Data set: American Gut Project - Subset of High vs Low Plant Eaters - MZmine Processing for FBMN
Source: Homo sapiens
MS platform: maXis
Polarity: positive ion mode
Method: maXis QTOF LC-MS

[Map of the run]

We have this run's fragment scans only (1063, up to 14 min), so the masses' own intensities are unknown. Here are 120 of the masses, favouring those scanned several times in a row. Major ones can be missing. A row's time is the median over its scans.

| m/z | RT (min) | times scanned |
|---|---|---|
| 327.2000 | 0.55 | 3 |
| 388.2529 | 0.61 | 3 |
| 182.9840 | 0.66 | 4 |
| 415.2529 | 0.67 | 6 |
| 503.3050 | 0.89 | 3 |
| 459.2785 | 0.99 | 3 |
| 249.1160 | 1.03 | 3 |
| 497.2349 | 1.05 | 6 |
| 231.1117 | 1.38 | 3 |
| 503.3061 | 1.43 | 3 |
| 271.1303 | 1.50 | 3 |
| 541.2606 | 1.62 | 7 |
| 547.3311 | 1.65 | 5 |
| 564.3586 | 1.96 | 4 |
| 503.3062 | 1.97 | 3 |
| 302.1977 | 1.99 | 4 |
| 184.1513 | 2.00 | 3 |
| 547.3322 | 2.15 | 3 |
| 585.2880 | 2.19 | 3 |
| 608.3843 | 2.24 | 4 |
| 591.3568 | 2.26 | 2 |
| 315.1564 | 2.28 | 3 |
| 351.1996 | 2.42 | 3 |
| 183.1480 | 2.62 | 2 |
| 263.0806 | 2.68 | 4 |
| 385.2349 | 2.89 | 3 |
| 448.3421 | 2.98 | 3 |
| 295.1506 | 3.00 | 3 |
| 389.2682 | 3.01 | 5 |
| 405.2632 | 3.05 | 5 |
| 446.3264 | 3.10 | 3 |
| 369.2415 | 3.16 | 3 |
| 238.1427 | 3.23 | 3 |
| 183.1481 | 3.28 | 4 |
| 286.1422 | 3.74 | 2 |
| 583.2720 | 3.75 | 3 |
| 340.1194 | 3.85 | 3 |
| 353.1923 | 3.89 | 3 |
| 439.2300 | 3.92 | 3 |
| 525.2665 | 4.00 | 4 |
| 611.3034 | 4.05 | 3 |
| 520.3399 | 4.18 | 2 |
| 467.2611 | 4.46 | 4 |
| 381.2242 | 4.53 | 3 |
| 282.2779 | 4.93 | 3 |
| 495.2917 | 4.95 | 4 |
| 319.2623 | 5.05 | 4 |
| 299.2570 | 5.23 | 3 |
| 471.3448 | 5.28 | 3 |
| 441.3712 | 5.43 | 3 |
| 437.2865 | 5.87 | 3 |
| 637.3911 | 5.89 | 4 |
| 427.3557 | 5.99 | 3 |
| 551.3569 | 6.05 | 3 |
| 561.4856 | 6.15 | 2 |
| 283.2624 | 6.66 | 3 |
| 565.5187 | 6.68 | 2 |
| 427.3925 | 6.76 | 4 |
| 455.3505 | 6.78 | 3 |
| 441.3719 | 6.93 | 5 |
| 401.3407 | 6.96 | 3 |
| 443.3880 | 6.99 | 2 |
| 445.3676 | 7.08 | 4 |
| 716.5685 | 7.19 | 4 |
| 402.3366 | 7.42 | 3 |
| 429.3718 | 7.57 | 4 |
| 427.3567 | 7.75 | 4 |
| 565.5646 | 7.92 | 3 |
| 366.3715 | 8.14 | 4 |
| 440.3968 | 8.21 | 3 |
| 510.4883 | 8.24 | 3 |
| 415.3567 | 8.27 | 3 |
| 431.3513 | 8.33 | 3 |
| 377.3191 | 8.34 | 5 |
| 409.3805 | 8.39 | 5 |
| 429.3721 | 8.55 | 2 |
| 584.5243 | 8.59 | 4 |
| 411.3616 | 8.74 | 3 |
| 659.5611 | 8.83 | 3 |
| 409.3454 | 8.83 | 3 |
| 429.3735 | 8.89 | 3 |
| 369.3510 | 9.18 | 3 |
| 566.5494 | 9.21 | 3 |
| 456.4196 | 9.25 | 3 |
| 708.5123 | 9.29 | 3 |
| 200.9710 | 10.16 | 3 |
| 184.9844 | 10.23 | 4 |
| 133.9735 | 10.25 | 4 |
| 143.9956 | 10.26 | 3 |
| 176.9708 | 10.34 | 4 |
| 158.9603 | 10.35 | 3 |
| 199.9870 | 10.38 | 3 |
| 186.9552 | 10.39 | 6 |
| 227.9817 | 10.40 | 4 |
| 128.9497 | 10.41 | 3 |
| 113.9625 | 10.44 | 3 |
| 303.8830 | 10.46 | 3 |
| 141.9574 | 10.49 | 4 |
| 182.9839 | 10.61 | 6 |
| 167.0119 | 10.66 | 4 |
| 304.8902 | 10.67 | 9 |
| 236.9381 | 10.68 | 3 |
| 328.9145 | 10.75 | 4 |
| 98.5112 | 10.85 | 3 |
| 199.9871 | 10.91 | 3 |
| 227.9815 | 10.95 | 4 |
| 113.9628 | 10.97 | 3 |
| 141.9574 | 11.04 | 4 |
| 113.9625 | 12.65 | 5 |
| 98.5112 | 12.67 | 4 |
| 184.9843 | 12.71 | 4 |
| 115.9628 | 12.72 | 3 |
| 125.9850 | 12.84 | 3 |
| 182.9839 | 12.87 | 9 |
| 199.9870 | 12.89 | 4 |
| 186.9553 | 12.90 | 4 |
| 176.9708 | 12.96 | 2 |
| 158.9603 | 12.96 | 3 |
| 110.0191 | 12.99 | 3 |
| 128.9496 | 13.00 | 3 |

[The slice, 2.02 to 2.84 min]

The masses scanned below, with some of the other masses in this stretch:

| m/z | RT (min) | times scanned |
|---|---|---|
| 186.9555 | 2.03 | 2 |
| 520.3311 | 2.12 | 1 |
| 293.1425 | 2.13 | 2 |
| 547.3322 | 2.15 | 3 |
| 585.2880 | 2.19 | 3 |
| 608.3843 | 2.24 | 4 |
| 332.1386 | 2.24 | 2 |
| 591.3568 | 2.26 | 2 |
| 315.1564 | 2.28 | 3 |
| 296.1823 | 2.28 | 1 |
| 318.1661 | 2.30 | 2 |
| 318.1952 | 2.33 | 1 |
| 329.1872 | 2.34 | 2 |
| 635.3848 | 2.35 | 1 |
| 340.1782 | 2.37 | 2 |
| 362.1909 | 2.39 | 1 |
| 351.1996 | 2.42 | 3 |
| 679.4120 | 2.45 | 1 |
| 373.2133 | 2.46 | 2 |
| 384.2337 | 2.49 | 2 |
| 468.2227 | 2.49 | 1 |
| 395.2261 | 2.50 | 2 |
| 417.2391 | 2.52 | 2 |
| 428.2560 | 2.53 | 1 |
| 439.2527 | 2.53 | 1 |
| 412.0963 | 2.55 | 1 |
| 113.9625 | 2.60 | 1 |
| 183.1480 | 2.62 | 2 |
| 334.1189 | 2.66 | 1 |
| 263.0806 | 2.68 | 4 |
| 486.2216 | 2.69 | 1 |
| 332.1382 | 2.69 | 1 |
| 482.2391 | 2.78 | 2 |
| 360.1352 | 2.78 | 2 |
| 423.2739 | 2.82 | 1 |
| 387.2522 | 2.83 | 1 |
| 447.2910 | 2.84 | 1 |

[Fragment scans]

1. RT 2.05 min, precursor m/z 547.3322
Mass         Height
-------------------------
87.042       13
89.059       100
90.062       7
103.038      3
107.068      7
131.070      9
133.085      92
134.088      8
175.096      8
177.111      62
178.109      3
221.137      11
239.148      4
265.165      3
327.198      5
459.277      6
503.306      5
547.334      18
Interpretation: Tentatively dodecaethylene glycol, OCCOCCOCCOCCOCCOCCOCCOCCOCCOCCOCCOCCO (C24H50O13, [M+H]+). Estimated probability 0.70. Class: Organooxygen compounds.
Peak formulas, by exact mass:
- 87.042: C4H7O2+
- 89.059: C4H9O2+
- 107.068: C4H11O3+
- 131.070: C6H11O3+
- 133.085: C6H13O3+
- 175.096: C8H15O4+
- 177.111: C8H17O4+
- 221.137: C10H21O5+
- 327.198: C14H31O8+
- 459.277: C20H43O11+ (C4H8O2 lost)
- 503.306: C22H47O12+ (C2H4O lost)
- 547.334: C24H51O13+ precursor
Chance of each structure for C24H50O13 [M+H]+:
- dodecaethylene glycol, OCCOCCOCCOCCOCCOCCOCCOCCOCCOCCOCCOCCO 0.70
- something else 0.30

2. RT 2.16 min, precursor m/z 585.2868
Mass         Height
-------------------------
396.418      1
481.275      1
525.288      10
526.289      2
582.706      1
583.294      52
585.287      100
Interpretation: Comes out with scan 1, and the two masses fit one molecule, C24H50O13, as [M+H]+ there and [M+K]+ here. The ion is then C24H50KO13+.

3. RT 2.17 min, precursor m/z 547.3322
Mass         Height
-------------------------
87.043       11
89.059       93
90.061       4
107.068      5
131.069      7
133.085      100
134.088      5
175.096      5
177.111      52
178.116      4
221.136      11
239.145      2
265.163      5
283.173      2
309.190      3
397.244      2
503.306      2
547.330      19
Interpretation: [M+H]+ of C24H50O13, probably dodecaethylene glycol, OCCOCCOCCOCCOCCOCCOCCOCCOCCOCCOCCOCCO. Estimated probability 0.71. Class: Organooxygen compounds.
Peak formulas, by exact mass:
- 87.043: C4H7O2+
- 89.059: C4H9O2+ from *CCOCCO
- 107.068: C4H11O3+ from *OCCOCCO
- 131.069: C6H11O3+
- 133.085: C6H13O3+ from *CCOCCOCCO
- 175.096: C8H15O4+
- 177.111: C8H17O4+ from *CCOCCOCCOCCO
- 221.136: C10H21O5+ from *CCOCCOCCOCCOCCO
- 265.163: C12H25O6+ from *CCOCCOCCOCCOCCOCCO
- 547.330: C24H51O13+ precursor
Chance of each structure for C24H50O13 [M+H]+:
- dodecaethylene glycol, OCCOCCOCCOCCOCCOCCOCCOCCOCCOCCOCCOCCO 0.71
- something else 0.29

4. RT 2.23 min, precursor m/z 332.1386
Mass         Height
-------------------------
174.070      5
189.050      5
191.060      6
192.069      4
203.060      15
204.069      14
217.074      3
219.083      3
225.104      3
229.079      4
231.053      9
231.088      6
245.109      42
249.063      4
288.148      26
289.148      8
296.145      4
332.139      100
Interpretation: C17H19FN3O3+; most likely C17H18FN3O3 as [M+H]+. No structure assigned. Estimated probability 1.00. Class: Quinolines and derivatives.
Peak formulas, by exact mass:
- 174.070: C11H9FN+
- 191.060: C10H8FN2O+
- 225.104: C16H14F+
- 231.053: C12H8FN2O2+
- 231.088: C16H11N2+
- 288.148: C16H19FN3O+ (CO2 lost)
- 332.139: C17H19FN3O3+ precursor

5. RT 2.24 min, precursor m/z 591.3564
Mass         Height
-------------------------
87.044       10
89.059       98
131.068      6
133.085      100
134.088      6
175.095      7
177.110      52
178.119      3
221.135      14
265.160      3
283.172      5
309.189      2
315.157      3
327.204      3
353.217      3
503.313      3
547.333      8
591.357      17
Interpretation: Putatively HO-PEG13-OH (C26H54O14, [M+H]+): OCCOCCOCCOCCOCCOCCOCCOCCOCCOCCOCCOCCOCCO.
Peak formulas, by exact mass:
- 87.044: C4H7O2+
- 89.059: C4H9O2+ from *CCOCCO
- 131.068: C6H11O3+
- 133.085: C6H13O3+ from *CCOCCOCCO
- 175.095: C8H15O4+
- 177.110: C8H17O4+ from *CCOCCOCCOCCO
- 221.135: C10H21O5+ from *CCOCCOCCOCCOCCO
- 315.157: C19H23O4+
- 591.357: C26H55O14+ precursor

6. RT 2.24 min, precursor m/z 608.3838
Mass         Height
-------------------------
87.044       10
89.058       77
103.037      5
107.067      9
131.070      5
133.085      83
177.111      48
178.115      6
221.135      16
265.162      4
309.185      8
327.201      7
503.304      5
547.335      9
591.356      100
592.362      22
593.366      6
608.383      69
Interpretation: Elutes with scan 5, and together they fit one molecule, C26H54O14, as [M+H]+ there and [M+NH4]+ here. [M+NH4]+ of C26H54O14, probably HO-PEG13-OH, OCCOCCOCCOCCOCCOCCOCCOCCOCCOCCOCCOCCOCCO. Estimated probability 0.86. Class: Organooxygen compounds.
Peak formulas, by exact mass:
- 87.044: C4H7O2+
- 89.058: C4H9O2+ from *CCOCCO
- 103.037: C4H7O3+
- 131.070: C6H11O3+
- 133.085: C6H13O3+ from *CCOCCOCCO
- 177.111: C8H17O4+ from *CCOCCOCCOCCO
- 221.135: C10H21O5+ from *CCOCCOCCOCCOCCO
- 265.162: C12H25O6+ from *CCOCCOCCOCCOCCOCCO
- 309.185: C21H25O2+
- 503.304: C22H47O12+ from *OCCOCCOCCOCCOCCOCCOCCOCCOCCOCCOCCO
- 591.356: C26H55O14+ (NH3 lost)
- 608.383: C26H58NO14+ precursor
Chance of each structure for C26H54O14 [M+NH4]+:
- HO-PEG13-OH, OCCOCCOCCOCCOCCOCCOCCOCCOCCOCCOCCOCCOCCO 0.86
- something else 0.14

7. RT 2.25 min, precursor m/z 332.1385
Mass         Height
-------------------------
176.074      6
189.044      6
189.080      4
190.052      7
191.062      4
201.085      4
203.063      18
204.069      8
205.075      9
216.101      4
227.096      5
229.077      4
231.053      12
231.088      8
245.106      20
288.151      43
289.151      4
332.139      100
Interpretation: C17H19FN3O3+; most likely C17H18FN3O3 as [M+H]+. No structure assigned. Estimated probability 1.00. Class: Quinolines and derivatives.
Peak formulas, by exact mass:
- 189.044: C10H6FN2O+
- 189.080: C11H10FN2+
- 227.096: C14H12FN2+
- 229.077: C13H10FN2O+
- 231.053: C12H8FN2O2+
- 231.088: C16H11N2+
- 288.151: C16H19FN3O+ (CO2 lost)
- 332.139: C17H19FN3O3+ precursor

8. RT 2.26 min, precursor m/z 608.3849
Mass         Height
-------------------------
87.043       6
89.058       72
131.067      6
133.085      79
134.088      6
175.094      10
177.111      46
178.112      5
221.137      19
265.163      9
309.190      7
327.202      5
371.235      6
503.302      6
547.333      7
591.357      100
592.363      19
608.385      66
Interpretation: Appears at about the same time as scan 5, and together they fit one molecule, C26H54O14, as [M+H]+ there and [M+NH4]+ here. [M+NH4]+ of C26H54O14, probably HO-PEG13-OH, OCCOCCOCCOCCOCCOCCOCCOCCOCCOCCOCCOCCOCCO. Estimated probability 0.86. Class: Organooxygen compounds.
Peak formulas, by exact mass:
- 87.043: C4H7O2+
- 89.058: C4H9O2+ from *CCOCCO
- 133.085: C6H13O3+ from *CCOCCOCCO
- 175.094: C8H15O4+
- 177.111: C8H17O4+ from *CCOCCOCCOCCO
- 221.137: C10H21O5+ from *CCOCCOCCOCCOCCO
- 265.163: C12H25O6+ from *CCOCCOCCOCCOCCOCCO
- 309.190: C14H29O7+ from *CCOCCOCCOCCOCCOCCOCCO
- 503.302: C22H47O12+ from *OCCOCCOCCOCCOCCOCCOCCOCCOCCOCCOCCO
- 547.333: C24H51O13+ from *OCCOCCOCCOCCOCCOCCOCCOCCOCCOCCOCCOCCO
- 591.357: C26H55O14+ (NH3 lost)
- 608.385: C26H58NO14+ precursor
Chance of each structure for C26H54O14 [M+NH4]+:
- HO-PEG13-OH, OCCOCCOCCOCCOCCOCCOCCOCCOCCOCCOCCOCCOCCO 0.86
- something else 0.14

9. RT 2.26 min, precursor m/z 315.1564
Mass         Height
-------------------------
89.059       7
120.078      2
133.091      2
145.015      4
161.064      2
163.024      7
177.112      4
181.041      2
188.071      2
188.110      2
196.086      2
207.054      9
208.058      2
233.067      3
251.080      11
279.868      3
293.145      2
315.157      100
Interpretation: Fragments with one fitting formula: 89.059 C4H9O2+.

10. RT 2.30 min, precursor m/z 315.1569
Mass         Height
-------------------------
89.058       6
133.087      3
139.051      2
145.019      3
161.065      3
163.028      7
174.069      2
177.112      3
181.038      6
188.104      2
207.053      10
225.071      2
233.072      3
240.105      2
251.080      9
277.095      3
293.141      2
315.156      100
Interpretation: Fragments with one fitting formula: 89.058 C4H9O2+.

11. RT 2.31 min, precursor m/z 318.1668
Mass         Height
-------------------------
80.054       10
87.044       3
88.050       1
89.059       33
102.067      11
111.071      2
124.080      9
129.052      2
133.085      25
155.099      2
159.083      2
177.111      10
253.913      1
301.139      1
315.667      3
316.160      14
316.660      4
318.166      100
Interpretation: Fragments with one fitting formula: 89.059 C4H9O2+, 87.044 C4H7O2+.

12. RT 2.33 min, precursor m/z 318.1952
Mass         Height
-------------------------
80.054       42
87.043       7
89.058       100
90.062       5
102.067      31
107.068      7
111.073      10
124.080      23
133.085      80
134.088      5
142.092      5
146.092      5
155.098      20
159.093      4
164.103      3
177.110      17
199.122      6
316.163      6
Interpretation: Fragments with one fitting formula: 107.068 C4H11O3+, 89.058 C4H9O2+, 87.043 C4H7O2+.

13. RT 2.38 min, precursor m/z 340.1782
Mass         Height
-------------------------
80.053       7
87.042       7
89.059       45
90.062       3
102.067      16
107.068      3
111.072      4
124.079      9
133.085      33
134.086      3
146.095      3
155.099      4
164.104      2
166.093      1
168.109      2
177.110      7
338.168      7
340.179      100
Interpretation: Fragments with one fitting formula: 107.068 C4H11O3+, 89.059 C4H9O2+, 87.042 C4H7O2+.

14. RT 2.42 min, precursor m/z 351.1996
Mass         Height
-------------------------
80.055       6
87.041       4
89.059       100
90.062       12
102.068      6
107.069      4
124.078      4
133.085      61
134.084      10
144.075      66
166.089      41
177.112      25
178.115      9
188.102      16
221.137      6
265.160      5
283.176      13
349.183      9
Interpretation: Best ion formula, uncertain: C16H31O8+. This scan alone may not settle the call. Estimated probability 0.76.
Peak formulas, by exact mass:
- 89.059: C4H9O2+
- 133.085: C6H13O3+
- 177.112: C8H17O4+
- 221.137: C10H21O5+
- 265.160: C12H25O6+ (C4H6O2 lost)

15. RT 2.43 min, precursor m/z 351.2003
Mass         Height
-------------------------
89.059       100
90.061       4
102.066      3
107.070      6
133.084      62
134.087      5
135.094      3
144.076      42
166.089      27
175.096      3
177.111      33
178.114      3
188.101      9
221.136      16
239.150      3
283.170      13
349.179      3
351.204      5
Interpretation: C16H31O8+; most likely C16H30O8 as [M+H]+. No structure assigned. This scan alone may not settle the call. Estimated probability 0.70.
Peak formulas, by exact mass:
- 89.059: C4H9O2+
- 107.070: C4H11O3+
- 133.084: C6H13O3+
- 177.111: C8H17O4+
- 221.136: C10H21O5+

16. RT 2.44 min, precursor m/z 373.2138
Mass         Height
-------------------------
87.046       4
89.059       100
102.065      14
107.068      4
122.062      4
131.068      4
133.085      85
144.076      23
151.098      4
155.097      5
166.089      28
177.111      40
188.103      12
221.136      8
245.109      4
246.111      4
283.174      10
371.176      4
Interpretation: Probably not a sample metabolite as such: magnesium adduct ion, MgC11H33N4O8+. Estimated probability 0.58.

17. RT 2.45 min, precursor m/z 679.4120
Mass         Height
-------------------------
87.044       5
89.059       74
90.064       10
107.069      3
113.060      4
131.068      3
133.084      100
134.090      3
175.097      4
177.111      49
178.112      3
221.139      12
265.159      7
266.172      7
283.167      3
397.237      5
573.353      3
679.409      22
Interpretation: Tentatively HO-PEG15-OH, OCCOCCOCCOCCOCCOCCOCCOCCOCCOCCOCCOCCOCCOCCOCCO (C30H62O16, [M+H]+). Estimated probability 0.67. Class: Organooxygen compounds.
Peak formulas, by exact mass:
- 87.044: C4H7O2+
- 89.059: C4H9O2+
- 133.084: C6H13O3+
- 177.111: C8H17O4+
- 397.237: C18H37O9+
- 679.409: C30H63O16+ precursor
Chance of each structure for C30H62O16 [M+H]+:
- HO-PEG15-OH, OCCOCCOCCOCCOCCOCCOCCOCCOCCOCCOCCOCCOCCOCCOCCO 0.67
- something else 0.33

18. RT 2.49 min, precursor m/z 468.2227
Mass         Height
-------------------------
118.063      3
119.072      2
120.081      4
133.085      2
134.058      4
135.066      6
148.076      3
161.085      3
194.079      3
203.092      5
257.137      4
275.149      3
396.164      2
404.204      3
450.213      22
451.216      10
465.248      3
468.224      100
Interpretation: Best ion formula, uncertain: C24H30N5O5+. Estimated probability 0.53.
Peak formulas, by exact mass:
- 120.081: C8H10N+
- 134.058: C8H8NO+
- 135.066: C6H7N4+
- 148.076: C9H10NO+
- 194.079: C10H12NO3+
- 203.092: C10H11N4O+
- 275.149: C14H19N4O2+
- 396.164: C20H22N5O4+ (C4H8O lost)
- 404.204: C23H26N5O2+ (CH2O2 + H2O lost)
- 450.213: C24H28N5O4+ (H2O lost)
- 468.224: C24H30N5O5+ precursor

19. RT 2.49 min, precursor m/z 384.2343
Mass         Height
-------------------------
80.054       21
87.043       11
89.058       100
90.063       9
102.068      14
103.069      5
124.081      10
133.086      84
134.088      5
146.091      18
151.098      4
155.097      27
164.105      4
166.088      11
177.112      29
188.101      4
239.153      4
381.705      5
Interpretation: C18H35NNaO6+; most likely C18H35NO6 as [M+Na]+. No structure assigned. Estimated probability 0.83. Class: Carboxylic acids and derivatives. Another ion of the same compound would help confirm this.
Peak formulas, by exact mass:
- 87.043: C4H7O2+
- 89.058: C4H9O2+
- 133.086: C6H13O3+
- 164.105: C10H14NO+
- 177.112: C8H17O4+

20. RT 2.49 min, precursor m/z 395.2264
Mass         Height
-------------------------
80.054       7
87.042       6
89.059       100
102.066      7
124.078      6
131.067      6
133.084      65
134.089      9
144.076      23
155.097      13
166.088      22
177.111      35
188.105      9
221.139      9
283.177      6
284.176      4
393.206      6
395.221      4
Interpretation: Probably not a sample metabolite as such: magnesium adduct ion, MgC18H33N3O5+. Estimated probability 0.52.

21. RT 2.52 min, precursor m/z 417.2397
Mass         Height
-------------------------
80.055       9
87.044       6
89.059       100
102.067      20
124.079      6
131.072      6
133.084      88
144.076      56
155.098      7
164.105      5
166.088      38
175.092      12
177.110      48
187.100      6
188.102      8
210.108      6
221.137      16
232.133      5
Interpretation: Probably not a sample metabolite as such: magnesium adduct ion, MgC13H37N4O9+. Estimated probability 0.59.

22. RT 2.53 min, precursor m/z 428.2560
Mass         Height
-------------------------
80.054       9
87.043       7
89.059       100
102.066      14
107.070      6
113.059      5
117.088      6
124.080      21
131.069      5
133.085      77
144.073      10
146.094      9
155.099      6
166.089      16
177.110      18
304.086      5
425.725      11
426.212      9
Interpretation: Fragments with one fitting formula: 89.059 C4H9O2+, 87.043 C4H7O2+.

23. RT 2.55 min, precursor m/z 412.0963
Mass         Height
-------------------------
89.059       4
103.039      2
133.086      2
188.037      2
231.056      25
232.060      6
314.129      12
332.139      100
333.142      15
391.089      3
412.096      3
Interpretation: [M+H]+ of C17H18FN3O6S, probably sulfociprofloxacin, O=C(O)c1cn(C2CC2)c2cc(N3CCN(S(=O)(=O)O)CC3)c(F)cc2c1=O. Estimated probability 0.75. Class: Quinolines and derivatives.
Peak formulas, by exact mass:
- 314.129: C17H17FN3O2+ (H2O4S lost)
- 332.139: C17H19FN3O3+ from *N1CCN(c2cc3c(cc2F)c(=O)c(C(=O)O)cn3C2CC2)CC1
- 412.096: C17H19FN3O6S+ precursor
Chance of each structure for C17H18FN3O6S [M+H]+:
- sulfociprofloxacin, O=C(O)c1cn(C2CC2)c2cc(N3CCN(S(=O)(=O)O)CC3)c(F)cc2c1=O 0.75
- something else 0.25

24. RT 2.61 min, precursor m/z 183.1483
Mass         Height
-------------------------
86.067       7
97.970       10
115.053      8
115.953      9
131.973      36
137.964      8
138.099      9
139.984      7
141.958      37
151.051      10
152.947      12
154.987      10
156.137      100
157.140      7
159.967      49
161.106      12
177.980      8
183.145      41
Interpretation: C10H19N2O+; most likely C10H18N2O as [M+H]+. No structure assigned. Some main peaks are unassigned, so the spectrum may be mixed.

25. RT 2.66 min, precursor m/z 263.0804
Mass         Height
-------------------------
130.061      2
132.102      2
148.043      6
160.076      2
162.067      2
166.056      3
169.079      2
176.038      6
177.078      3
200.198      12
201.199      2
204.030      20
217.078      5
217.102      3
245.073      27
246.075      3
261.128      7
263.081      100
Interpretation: Ion formula C13H12FN2O3+; adduct and structure open. This scan alone may not settle the call.

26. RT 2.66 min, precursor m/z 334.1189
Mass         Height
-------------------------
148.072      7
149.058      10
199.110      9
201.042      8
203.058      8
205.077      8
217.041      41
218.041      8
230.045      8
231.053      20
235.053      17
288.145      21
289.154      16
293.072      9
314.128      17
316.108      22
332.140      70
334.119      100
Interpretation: Best ion formula, uncertain: C16H17FN3O4+.

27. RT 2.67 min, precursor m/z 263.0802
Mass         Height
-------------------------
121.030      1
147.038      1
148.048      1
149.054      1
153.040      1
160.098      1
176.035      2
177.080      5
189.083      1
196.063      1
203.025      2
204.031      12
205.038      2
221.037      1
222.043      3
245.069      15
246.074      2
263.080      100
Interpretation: C13H12FN2O3+; most likely C13H11FN2O3 as [M+H]+. No structure assigned. Estimated probability 0.95. Class: Quinolines and derivatives.
Peak formulas, by exact mass:
- 177.080: C10H10FN2+ (C3H2O3 lost)
- 205.038: C10H6FN2O2+ (C3H6O lost)
- 245.069: C13H10FN2O2+ (H2O lost)
- 263.080: C13H12FN2O3+ precursor
Chance of each structure for C13H11FN2O3 [M+H]+:
- Nc1cc2c(cc1F)c(=O)c(C(=O)O)cn2C1CC1 0.38
- something else 0.62

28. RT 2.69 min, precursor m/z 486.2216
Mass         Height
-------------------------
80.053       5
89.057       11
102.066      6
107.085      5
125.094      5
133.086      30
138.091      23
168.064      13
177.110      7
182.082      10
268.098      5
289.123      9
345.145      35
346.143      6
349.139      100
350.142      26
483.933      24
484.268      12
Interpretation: Fragments with one fitting formula: 138.091 C8H12NO+, 107.085 C8H11+. Tentative formulas, best first: C25H32N3O7+, score 0.37.

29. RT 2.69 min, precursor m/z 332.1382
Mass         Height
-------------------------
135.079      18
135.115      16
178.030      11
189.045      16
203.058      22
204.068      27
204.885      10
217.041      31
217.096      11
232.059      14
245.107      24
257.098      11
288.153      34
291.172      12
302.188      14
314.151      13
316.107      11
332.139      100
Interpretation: C17H19FN3O3+; most likely C17H18FN3O3 as [M+H]+. No structure assigned. Estimated probability 0.96. Class: Quinolines and derivatives.
Peak formulas, by exact mass:
- 135.079: C9H11O+
- 135.115: C10H15+
- 178.030: C9H5FNO2+
- 189.045: C10H6FN2O+
- 316.107: C16H15FN3O3+ (CH4 lost)
- 332.139: C17H19FN3O3+ precursor

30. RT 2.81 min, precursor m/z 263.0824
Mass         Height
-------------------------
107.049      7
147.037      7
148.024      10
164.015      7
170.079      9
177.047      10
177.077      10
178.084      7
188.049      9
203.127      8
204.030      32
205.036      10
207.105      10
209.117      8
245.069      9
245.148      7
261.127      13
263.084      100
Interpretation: Losses from the precursor: C2H5NO2 to 188.049.

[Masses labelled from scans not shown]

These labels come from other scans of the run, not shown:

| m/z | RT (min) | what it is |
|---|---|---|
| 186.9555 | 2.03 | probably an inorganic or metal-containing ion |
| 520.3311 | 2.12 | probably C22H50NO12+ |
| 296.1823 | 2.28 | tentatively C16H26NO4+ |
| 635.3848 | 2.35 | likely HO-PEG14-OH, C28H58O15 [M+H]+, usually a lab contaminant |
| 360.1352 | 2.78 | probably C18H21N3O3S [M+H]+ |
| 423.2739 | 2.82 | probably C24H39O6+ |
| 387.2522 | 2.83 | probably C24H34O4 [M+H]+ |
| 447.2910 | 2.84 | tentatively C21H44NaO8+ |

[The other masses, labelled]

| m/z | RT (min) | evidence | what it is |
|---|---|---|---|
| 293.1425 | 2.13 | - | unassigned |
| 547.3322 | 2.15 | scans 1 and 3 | likely dodecaethylene glycol, C24H50O13 [M+H]+, usually a lab contaminant |
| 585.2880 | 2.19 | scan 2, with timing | probably [M+K]+ of the molecule that gives 547.3322 (likely dodecaethylene glycol), usually a lab contaminant |
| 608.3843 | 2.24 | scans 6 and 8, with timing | probably [M+NH4]+ of the molecule that gives 591.3568 (putatively HO-PEG13-OH), usually a lab contaminant |
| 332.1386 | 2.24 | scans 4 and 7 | probably C17H18FN3O3 [M+H]+ |
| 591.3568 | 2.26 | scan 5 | putatively HO-PEG13-OH, C26H54O14 [M+H]+, usually a lab contaminant |
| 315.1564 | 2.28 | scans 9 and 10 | unassigned |
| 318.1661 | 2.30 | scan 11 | unassigned |
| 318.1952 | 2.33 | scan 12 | unassigned |
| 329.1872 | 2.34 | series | likely an ethoxylated polymer, in a series 44.026 Da apart in neutral mass |
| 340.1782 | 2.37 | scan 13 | unassigned |
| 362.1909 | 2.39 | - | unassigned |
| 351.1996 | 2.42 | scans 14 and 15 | probably C16H30O8 [M+H]+, in a PEG-type series, so probably a contaminant |
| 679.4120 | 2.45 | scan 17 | tentatively HO-PEG15-OH, C30H62O16 [M+H]+, usually a lab contaminant |
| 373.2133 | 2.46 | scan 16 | probably a magnesium adduct ion, in a PEG-type series, so probably a contaminant |
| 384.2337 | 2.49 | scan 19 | probably C18H35NO6 [M+Na]+ |
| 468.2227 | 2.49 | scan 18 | tentatively C24H30N5O5+ |
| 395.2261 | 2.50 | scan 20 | probably a magnesium adduct ion, in a PEG-type series, so probably a contaminant |
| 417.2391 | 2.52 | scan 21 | probably a magnesium adduct ion, in a PEG-type series, so probably a contaminant |
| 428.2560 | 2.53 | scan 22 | unassigned |
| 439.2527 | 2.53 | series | likely an ethoxylated polymer, in a series 44.026 Da apart in neutral mass |
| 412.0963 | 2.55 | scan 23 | likely sulfociprofloxacin, C17H18FN3O6S [M+H]+ |
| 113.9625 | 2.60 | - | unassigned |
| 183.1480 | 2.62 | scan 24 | probably C10H18N2O [M+H]+ (the spectrum may be mixed) |
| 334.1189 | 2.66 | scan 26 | tentatively C16H17FN3O4+ |
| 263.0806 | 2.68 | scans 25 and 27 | probably C13H11FN2O3 [M+H]+ |
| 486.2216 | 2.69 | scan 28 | unassigned |
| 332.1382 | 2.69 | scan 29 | probably C17H18FN3O3 [M+H]+ |
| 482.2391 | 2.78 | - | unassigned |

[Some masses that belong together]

- At 2.15 min, 2 masses probably come from one molecule, likely dodecaethylene glycol (C24H50O13), usually a lab contaminant: 547.3322 [M+H]+ and 585.2880 [M+K]+.
- At 2.26 min, 2 masses probably come from one molecule, putatively HO-PEG13-OH (C26H54O14), usually a lab contaminant: 591.3568 [M+H]+ and 608.3843 [M+NH4]+.